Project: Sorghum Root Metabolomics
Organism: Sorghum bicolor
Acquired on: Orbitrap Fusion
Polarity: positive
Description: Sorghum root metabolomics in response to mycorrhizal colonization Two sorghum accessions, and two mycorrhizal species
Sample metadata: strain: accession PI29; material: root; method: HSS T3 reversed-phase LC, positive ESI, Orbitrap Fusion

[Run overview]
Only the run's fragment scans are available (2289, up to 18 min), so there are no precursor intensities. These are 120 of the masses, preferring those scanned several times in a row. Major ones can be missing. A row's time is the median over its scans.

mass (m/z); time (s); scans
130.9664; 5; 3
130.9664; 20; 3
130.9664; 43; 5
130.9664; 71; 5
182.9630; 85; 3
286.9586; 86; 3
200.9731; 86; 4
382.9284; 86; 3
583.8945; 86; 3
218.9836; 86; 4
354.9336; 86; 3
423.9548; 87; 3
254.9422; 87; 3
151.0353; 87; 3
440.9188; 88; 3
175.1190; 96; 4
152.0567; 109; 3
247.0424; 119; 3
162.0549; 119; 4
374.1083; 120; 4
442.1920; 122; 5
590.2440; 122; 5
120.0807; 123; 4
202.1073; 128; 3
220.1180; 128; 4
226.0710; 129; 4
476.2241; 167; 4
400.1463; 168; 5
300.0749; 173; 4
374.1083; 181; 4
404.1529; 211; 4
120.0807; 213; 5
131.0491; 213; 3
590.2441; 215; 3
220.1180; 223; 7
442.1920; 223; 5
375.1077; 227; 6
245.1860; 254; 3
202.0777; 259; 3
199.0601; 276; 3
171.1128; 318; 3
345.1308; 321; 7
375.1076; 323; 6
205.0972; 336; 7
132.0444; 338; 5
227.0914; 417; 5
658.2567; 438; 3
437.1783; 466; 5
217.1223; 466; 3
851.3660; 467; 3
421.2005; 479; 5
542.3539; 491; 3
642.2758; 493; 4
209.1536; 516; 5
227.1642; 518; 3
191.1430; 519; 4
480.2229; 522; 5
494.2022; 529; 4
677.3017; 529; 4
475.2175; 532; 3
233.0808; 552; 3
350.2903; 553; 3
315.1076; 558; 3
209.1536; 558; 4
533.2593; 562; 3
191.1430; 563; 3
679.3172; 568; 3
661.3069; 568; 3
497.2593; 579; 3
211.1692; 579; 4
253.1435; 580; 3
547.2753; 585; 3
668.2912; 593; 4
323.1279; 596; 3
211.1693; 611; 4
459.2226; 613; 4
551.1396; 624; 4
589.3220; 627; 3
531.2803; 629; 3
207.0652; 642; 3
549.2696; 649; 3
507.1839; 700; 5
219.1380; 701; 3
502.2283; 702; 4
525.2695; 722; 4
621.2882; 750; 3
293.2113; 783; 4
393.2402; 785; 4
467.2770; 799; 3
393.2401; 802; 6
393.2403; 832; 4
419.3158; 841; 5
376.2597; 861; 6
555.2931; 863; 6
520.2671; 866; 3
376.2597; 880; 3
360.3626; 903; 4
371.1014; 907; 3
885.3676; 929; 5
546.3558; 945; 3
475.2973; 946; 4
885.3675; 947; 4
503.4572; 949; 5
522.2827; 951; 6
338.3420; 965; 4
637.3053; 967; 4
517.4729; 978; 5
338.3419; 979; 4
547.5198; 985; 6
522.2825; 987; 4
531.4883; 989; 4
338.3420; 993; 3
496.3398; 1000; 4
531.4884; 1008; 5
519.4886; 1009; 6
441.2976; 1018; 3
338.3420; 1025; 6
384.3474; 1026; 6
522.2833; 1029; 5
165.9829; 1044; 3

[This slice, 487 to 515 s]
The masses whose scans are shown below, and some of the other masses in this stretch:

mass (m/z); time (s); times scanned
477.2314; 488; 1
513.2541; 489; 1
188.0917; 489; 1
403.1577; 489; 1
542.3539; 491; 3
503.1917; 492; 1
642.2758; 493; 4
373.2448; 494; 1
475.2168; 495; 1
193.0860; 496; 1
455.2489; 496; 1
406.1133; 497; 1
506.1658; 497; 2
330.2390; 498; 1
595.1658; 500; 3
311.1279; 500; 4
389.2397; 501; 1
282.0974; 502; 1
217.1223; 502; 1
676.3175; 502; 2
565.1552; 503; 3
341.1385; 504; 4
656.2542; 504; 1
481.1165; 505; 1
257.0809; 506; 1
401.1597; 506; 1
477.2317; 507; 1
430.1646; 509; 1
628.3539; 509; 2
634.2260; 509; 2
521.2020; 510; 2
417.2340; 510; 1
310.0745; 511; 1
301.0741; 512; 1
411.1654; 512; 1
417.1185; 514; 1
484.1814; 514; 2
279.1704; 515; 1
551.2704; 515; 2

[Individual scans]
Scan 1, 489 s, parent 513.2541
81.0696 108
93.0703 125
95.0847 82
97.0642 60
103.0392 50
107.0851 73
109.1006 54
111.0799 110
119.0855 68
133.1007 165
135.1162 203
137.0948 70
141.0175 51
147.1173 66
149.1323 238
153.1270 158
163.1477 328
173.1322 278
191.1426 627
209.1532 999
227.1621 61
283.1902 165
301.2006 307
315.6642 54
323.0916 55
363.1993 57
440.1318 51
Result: Ranked ion formulas (unconfirmed): C22H41O13+, score 0.89. The first would be C22H40O13 as [M+H]+. Under C22H41O13+: assigned ions: 363.1993 C17H31O8+, 301.2006 C16H29O5+, 283.1902 C16H27O4+, 209.1532 C13H21O2+, 191.1426 C13H19O+, 173.1322 C13H17+, 163.1477 C12H19+, 153.1270 C10H17O+, 149.1323 C11H17+, 147.1173 C11H15+, 141.0175 C6H5O4+, 137.0948 C9H13O+, 135.1162 C10H15+, 133.1007 C10H13+, 119.0855 C9H11+, 111.0799 C7H11O+, 109.1006 C8H13+, 107.0851 C8H11+, 103.0392 C4H7O3+, 97.0642 C6H9O+, 95.0847 C7H11+, 93.0703 C7H9+, 81.0696 C6H9+.

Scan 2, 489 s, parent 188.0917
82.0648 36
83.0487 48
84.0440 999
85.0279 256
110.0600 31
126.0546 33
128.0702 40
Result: Ion formula C8H14NO4+; adduct and structure open.
Annotated peaks:
  m/z 83.0487 C5H7O+
  m/z 84.0440 C4H6NO+
  m/z 85.0279 C4H5O2+

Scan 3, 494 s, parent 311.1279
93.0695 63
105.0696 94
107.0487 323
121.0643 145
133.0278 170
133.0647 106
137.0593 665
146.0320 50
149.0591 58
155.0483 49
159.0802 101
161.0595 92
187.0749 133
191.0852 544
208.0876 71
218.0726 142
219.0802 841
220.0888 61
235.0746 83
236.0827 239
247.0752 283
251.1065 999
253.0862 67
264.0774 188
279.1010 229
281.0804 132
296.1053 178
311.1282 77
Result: Ion formula C19H19O4+; adduct and structure open.
Annotated peaks:
  m/z 93.0695 C7H9+
  m/z 105.0696 C8H9+
  m/z 107.0487 C7H7O+
  m/z 121.0643 C8H9O+
  m/z 133.0278 C8H5O2+
  m/z 133.0647 C9H9O+
  m/z 137.0593 C8H9O2+
  m/z 149.0591 C9H9O2+
  m/z 155.0483 C11H7O+
  m/z 159.0802 C11H11O+
  m/z 161.0595 C10H9O2+
  m/z 187.0749 C12H11O2+
  m/z 191.0852 C15H11+
  m/z 218.0726 C16H10O+•
  m/z 219.0802 C16H11O+ (loss of C3H8O3)
  m/z 235.0746 C16H11O2+ (loss of C3H8O2)
  m/z 236.0827 C16H12O2+•
  m/z 247.0752 C17H11O2+
  m/z 251.1065 C17H15O2+ (loss of C2H4O2)
  m/z 264.0774 C17H12O3+•
  m/z 279.1010 C18H15O3+ (loss of CH4O)
  m/z 281.0804 C17H13O4+ (loss of C2H6)
  m/z 311.1282 C19H19O4+ (precursor)

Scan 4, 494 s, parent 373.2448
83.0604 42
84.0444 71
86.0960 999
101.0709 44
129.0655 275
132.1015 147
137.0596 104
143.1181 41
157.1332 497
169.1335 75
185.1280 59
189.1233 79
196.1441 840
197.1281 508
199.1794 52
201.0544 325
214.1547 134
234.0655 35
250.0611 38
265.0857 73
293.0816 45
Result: C17H33N4O5+; most likely C17H32N4O5 as [M+H]+. No structure assigned.
Annotated peaks:
  m/z 83.0604 C4H7N2+
  m/z 84.0444 C4H6NO+
  m/z 86.0960 C5H12N+
  m/z 101.0709 C4H9N2O+
  m/z 129.0655 C5H9N2O2+
  m/z 132.1015 C6H14NO2+
  m/z 137.0596 C8H9O2+
  m/z 143.1181 C7H15N2O+
  m/z 157.1332 C8H17N2O+
  m/z 169.1335 C9H17N2O+
  m/z 185.1280 C9H17N2O2+
  m/z 189.1233 C8H17N2O3+
  m/z 196.1441 C10H18N3O+
  m/z 197.1281 C10H17N2O2+
  m/z 199.1794 C11H23N2O+
  m/z 201.0544 C12H9O3+
  m/z 214.1547 C10H20N3O2+

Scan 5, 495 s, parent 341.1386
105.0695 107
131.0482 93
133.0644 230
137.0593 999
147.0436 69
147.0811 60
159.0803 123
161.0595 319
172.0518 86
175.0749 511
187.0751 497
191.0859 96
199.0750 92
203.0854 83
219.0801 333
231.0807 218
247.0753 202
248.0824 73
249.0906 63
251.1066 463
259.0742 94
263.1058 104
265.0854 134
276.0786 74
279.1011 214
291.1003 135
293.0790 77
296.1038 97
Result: Ion formula C20H21O5+; adduct and structure open.
Annotated peaks:
  m/z 105.0695 C8H9+
  m/z 131.0482 C9H7O+
  m/z 133.0644 C9H9O+
  m/z 137.0593 C8H9O2+
  m/z 147.0436 C9H7O2+
  m/z 159.0803 C11H11O+
  m/z 161.0595 C10H9O2+
  m/z 175.0749 C11H11O2+
  m/z 187.0751 C12H11O2+
  m/z 191.0859 C15H11+
  m/z 199.0750 C13H11O2+
  m/z 203.0854 C16H11+
  m/z 219.0801 C16H11O+
  m/z 247.0753 C17H11O2+
  m/z 249.0906 C17H13O2+ (loss of C3H8O3)
  m/z 251.1066 C17H15O2+ (loss of C3H6O3)
  m/z 259.0742 C18H11O2+
  m/z 263.1058 C18H15O2+ (loss of C2H6O3)
  m/z 265.0854 C17H13O3+ (loss of C3H8O2)
  m/z 279.1011 C18H15O3+ (loss of C2H6O2)
  m/z 291.1003 C19H15O3+
  m/z 293.0790 C18H13O4+
Ranked candidates for C20H22O6 [M+H-H2O]+:
  Dehydrodiconiferyl alcohol, COc1cc(C2Oc3c(OC)cc(C=CCO)cc3C2CO)ccc1O: 0.09
  COc1cc(C2Oc3cc(C=CCO)cc(OC)c3C2CO)ccc1O: 0.03
  other: 0.88

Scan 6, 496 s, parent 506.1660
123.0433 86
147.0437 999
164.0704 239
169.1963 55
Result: Ion formula C24H28NO11+; adduct and structure open.
Annotated peaks:
  m/z 123.0433 C7H7O2+
  m/z 147.0437 C9H7O2+
  m/z 164.0704 C9H10NO2+

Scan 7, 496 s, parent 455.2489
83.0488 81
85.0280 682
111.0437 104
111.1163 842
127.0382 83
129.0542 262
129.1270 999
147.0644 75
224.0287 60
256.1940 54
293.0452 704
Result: C20H39O11+; most likely C20H38O11 as [M+H]+. No structure assigned.
Annotated peaks:
  m/z 83.0488 C5H7O+
  m/z 85.0280 C4H5O2+
  m/z 111.0437 C6H7O2+
  m/z 111.1163 C8H15+
  m/z 127.0382 C6H7O3+
  m/z 129.0542 C6H9O3+
  m/z 129.1270 C8H17O+
  m/z 147.0644 C6H11O4+

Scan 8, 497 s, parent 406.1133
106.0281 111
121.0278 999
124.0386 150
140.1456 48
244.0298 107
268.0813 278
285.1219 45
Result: C19H20NO9+; most likely C19H19NO9 as [M+H]+. No structure assigned.
Annotated peaks:
  m/z 106.0281 C6H4NO+
  m/z 121.0278 C7H5O2+
  m/z 124.0386 C6H6NO2+
  m/z 268.0813 C12H14NO6+
Ranked candidates for C19H19NO9 [M+H]+:
  O=C(OCC1OC(OC(=O)c2ccc(O)cc2)C(O)C(O)C1O)c1cccnc1 (in silico): 0.16
  O=C(OCC1OC(OC(=O)c2cccnc2)C(O)C(O)C1O)c1ccc(O)cc1 (in silico): 0.03
  other: 0.81

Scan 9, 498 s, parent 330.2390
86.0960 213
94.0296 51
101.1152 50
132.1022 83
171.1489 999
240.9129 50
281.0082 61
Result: C16H32N3O4+; most likely C16H31N3O4 as [M+H]+. No structure assigned.
Annotated peaks:
  m/z 86.0960 C5H12N+
  m/z 132.1022 C6H14NO2+
  m/z 171.1489 C9H19N2O+
Ranked candidates for C16H31N3O4 [M+H]+:
  Val-Val-Ile, CCC(C)C(NC(=O)C(NC(=O)C(N)C(C)C)C(C)C)C(=O)O: 0.24
  Val-Val-Leu, CC(C)CC(NC(=O)C(NC(=O)C(N)C(C)C)C(C)C)C(=O)O: 0.16
  other: 0.60

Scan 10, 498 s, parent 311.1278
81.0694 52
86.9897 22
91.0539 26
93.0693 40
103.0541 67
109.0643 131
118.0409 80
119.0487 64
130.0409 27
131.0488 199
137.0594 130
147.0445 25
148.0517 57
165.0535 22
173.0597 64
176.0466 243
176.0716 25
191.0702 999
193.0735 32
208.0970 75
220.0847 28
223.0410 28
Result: Ion formula C19H19O4+; adduct and structure open.
Annotated peaks:
  m/z 81.0694 C6H9+
  m/z 93.0693 C7H9+
  m/z 103.0541 C8H7+
  m/z 109.0643 C7H9O+
  m/z 119.0487 C8H7O+
  m/z 131.0488 C9H7O+
  m/z 137.0594 C8H9O2+
  m/z 173.0597 C11H9O2+
  m/z 176.0466 C10H8O3+•
  m/z 191.0702 C11H11O3+

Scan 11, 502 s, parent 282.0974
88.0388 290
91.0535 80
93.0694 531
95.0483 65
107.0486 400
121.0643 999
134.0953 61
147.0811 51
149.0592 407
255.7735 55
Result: C13H16NO6+; most likely C13H15NO6 as [M+H]+. No structure assigned. Class: Carboxylic acids and derivatives.
Annotated peaks:
  m/z 88.0388 C3H6NO2+
  m/z 91.0535 C7H7+
  m/z 93.0694 C7H9+
  m/z 95.0483 C6H7O+
  m/z 107.0486 C7H7O+
  m/z 121.0643 C8H9O+
  m/z 134.0953 C9H12N+
  m/z 149.0592 C9H9O2+

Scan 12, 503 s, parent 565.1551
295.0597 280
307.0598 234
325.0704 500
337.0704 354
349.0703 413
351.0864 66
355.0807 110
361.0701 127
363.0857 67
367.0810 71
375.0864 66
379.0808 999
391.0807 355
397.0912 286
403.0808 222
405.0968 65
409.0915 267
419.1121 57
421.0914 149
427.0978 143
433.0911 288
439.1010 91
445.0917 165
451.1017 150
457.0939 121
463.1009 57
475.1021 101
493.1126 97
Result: [M+H]+, C26H28O14, O=c1cc(-c2ccc(O)cc2)oc2c(C3OC(CO)C(O)C(O)C3O)c(O)c(C3OCC(O)C(O)C3O)c(O)c12, Isoschaftoside [level 2]. (Flavonoids).
Annotated peaks:
  m/z 295.0597 C17H11O5+
  m/z 307.0598 C18H11O5+
  m/z 325.0704 C18H13O6+
  m/z 337.0704 C19H13O6+
  m/z 355.0807 C19H15O7+
  m/z 367.0810 C20H15O7+
  m/z 397.0912 C21H17O8+
  m/z 403.0808 C23H15O7+
  m/z 419.1121 C24H19O7+
  m/z 421.0914 C23H17O8+
  m/z 433.0911 C24H17O8+
  m/z 439.1010 C23H19O9+
  m/z 451.1017 C24H19O9+
  m/z 475.1021 C26H19O9+

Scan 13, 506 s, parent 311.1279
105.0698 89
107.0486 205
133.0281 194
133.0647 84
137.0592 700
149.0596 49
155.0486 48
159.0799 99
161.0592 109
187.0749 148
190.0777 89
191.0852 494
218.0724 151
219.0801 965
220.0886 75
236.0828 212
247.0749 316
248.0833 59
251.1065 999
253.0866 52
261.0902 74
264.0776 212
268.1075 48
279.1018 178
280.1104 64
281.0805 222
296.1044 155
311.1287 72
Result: Ion formula C19H19O4+; adduct and structure open.
Annotated peaks:
  m/z 105.0698 C8H9+
  m/z 107.0486 C7H7O+
  m/z 133.0281 C8H5O2+
  m/z 133.0647 C9H9O+
  m/z 137.0592 C8H9O2+
  m/z 149.0596 C9H9O2+
  m/z 155.0486 C11H7O+
  m/z 159.0799 C11H11O+
  m/z 161.0592 C10H9O2+
  m/z 187.0749 C12H11O2+
  m/z 191.0852 C15H11+
  m/z 218.0724 C16H10O+•
  m/z 219.0801 C16H11O+ (loss of C3H8O3)
  m/z 236.0828 C16H12O2+•
  m/z 247.0749 C17H11O2+
  m/z 251.1065 C17H15O2+ (loss of C2H4O2)
  m/z 261.0902 C18H13O2+
  m/z 264.0776 C17H12O3+•
  m/z 281.0805 C17H13O4+ (loss of C2H6)
  m/z 311.1287 C19H19O4+ (precursor)

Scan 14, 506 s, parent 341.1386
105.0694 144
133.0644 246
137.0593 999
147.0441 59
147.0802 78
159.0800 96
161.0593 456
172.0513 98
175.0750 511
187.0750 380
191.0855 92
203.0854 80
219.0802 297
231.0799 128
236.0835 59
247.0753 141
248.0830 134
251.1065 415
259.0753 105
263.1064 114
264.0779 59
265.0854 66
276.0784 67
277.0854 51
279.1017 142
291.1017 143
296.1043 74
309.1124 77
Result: Ion formula C20H21O5+; adduct and structure open.
Annotated peaks:
  m/z 105.0694 C8H9+
  m/z 133.0644 C9H9O+
  m/z 137.0593 C8H9O2+
  m/z 147.0441 C9H7O2+
  m/z 147.0802 C10H11O+
  m/z 159.0800 C11H11O+
  m/z 161.0593 C10H9O2+
  m/z 175.0750 C11H11O2+
  m/z 187.0750 C12H11O2+
  m/z 191.0855 C15H11+
  m/z 203.0854 C16H11+
  m/z 219.0802 C16H11O+
  m/z 231.0799 C17H11O+
  m/z 247.0753 C17H11O2+
  m/z 248.0830 C17H12O2+•
  m/z 251.1065 C17H15O2+ (loss of C3H6O3)
  m/z 259.0753 C18H11O2+
  m/z 263.1064 C18H15O2+ (loss of C2H6O3)
  m/z 265.0854 C17H13O3+ (loss of C3H8O2)
  m/z 277.0854 C18H13O3+

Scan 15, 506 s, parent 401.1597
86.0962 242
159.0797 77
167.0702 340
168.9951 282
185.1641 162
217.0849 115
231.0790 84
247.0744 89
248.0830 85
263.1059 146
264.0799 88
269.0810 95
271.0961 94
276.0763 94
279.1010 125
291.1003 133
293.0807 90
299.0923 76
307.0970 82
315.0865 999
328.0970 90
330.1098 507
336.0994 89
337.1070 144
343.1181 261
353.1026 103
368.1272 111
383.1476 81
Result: Low-mass fragments fit 167.0702 C9H11O3+, 86.0962 C5H12N+. Possible markers: 86.0962 (leucine or isoleucine immonium).

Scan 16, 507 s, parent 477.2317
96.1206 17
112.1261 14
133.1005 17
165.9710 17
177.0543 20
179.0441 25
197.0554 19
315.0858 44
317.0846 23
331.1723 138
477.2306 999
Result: Tentative composition C20H38NaO11+. A better scan would help confirm this.
Annotated peaks:
  m/z 133.1005 C10H13+
  m/z 177.0543 C10H9O3+
  m/z 331.1723 C14H28NaO7+
  m/z 477.2306 C20H38NaO11+ (precursor)

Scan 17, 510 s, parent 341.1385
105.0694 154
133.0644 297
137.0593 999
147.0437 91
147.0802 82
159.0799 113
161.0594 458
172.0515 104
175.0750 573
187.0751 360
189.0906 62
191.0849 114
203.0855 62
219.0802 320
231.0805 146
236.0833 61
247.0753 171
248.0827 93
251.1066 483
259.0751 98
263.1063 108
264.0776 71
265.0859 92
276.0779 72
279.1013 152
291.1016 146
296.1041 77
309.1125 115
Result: Ion formula C20H21O5+; adduct and structure open.
Annotated peaks:
  m/z 105.0694 C8H9+
  m/z 133.0644 C9H9O+
  m/z 137.0593 C8H9O2+
  m/z 147.0437 C9H7O2+
  m/z 147.0802 C10H11O+
  m/z 159.0799 C11H11O+
  m/z 161.0594 C10H9O2+
  m/z 172.0515 C11H8O2+•
  m/z 175.0750 C11H11O2+
  m/z 187.0751 C12H11O2+
  m/z 189.0906 C12H13O2+
  m/z 191.0849 C15H11+
  m/z 203.0855 C16H11+
  m/z 219.0802 C16H11O+
  m/z 231.0805 C17H11O+
  m/z 247.0753 C17H11O2+
  m/z 251.1066 C17H15O2+ (loss of C3H6O3)
  m/z 259.0751 C18H11O2+
  m/z 263.1063 C18H15O2+ (loss of C2H6O3)
  m/z 265.0859 C17H13O3+ (loss of C3H8O2)
  m/z 279.1013 C18H15O3+ (loss of C2H6O2)
  m/z 291.1016 C19H15O3+
Ranked candidates for C20H22O6 [M+H-H2O]+:
  Dehydrodiconiferyl alcohol, COc1cc(C2Oc3c(OC)cc(C=CCO)cc3C2CO)ccc1O: 0.09
  COc1cc(C2Oc3cc(C=CCO)cc(OC)c3C2CO)ccc1O: 0.03
  other: 0.88

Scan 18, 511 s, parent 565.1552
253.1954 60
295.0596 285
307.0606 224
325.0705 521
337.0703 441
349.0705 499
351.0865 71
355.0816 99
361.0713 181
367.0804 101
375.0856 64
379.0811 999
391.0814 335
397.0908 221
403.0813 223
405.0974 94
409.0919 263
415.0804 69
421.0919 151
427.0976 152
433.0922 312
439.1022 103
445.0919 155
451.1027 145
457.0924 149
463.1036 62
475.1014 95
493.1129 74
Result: [M+H]+, C26H28O14, O=c1cc(-c2ccc(O)cc2)oc2c(C3OC(CO)C(O)C(O)C3O)c(O)c(C3OCC(O)C(O)C3O)c(O)c12, Isoschaftoside [level 2]. (Phenylpropanoids and polyketides > Flavonoids).
Annotated peaks:
  m/z 295.0596 C17H11O5+
  m/z 325.0705 C18H13O6+
  m/z 337.0703 C19H13O6+
  m/z 367.0804 C20H15O7+
  m/z 397.0908 C21H17O8+
  m/z 415.0804 C24H15O7+
  m/z 475.1014 C26H19O9+

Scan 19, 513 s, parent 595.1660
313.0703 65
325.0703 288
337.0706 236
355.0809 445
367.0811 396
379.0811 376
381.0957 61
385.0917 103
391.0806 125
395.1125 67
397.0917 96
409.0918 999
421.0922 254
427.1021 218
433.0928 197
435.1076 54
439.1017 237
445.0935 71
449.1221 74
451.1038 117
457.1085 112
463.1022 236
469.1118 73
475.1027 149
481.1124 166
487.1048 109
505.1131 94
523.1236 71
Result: Ion formula C27H31O15+; adduct and structure open.

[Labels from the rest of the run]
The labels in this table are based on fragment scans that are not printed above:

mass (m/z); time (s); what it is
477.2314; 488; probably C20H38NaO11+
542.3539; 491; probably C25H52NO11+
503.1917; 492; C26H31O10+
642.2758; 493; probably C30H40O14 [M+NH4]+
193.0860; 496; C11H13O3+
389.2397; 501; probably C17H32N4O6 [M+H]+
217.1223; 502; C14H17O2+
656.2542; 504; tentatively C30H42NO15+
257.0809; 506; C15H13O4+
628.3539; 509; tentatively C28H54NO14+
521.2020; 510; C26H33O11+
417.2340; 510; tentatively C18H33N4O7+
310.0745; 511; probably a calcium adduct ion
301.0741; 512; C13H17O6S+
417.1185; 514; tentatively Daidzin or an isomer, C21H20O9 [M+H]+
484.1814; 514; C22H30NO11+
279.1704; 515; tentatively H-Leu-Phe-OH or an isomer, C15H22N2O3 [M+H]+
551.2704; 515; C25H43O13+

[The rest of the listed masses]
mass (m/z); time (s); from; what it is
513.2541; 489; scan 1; not assigned
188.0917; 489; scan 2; C8H14NO4+
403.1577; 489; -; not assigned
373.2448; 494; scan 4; probably C17H32N4O5 [M+H]+
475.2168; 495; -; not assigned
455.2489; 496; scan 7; probably C20H38O11 [M+H]+
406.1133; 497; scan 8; probably C19H19NO9 [M+H]+
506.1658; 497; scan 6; C24H28NO11+
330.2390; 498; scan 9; probably C16H31N3O4 [M+H]+
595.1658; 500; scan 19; probably C27H31O15+
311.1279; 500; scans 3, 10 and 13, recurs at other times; C19H19O4+ (perhaps background, or a peak's tail)
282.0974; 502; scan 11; probably C13H15NO6 [M+H]+
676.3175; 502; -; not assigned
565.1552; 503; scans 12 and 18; putatively Isoschaftoside, C26H28O14 [M+H]+
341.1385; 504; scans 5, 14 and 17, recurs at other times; C20H21O5+ (perhaps background, or a peak's tail)
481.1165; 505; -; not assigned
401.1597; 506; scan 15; not assigned
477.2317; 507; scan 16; tentatively C20H38NaO11+
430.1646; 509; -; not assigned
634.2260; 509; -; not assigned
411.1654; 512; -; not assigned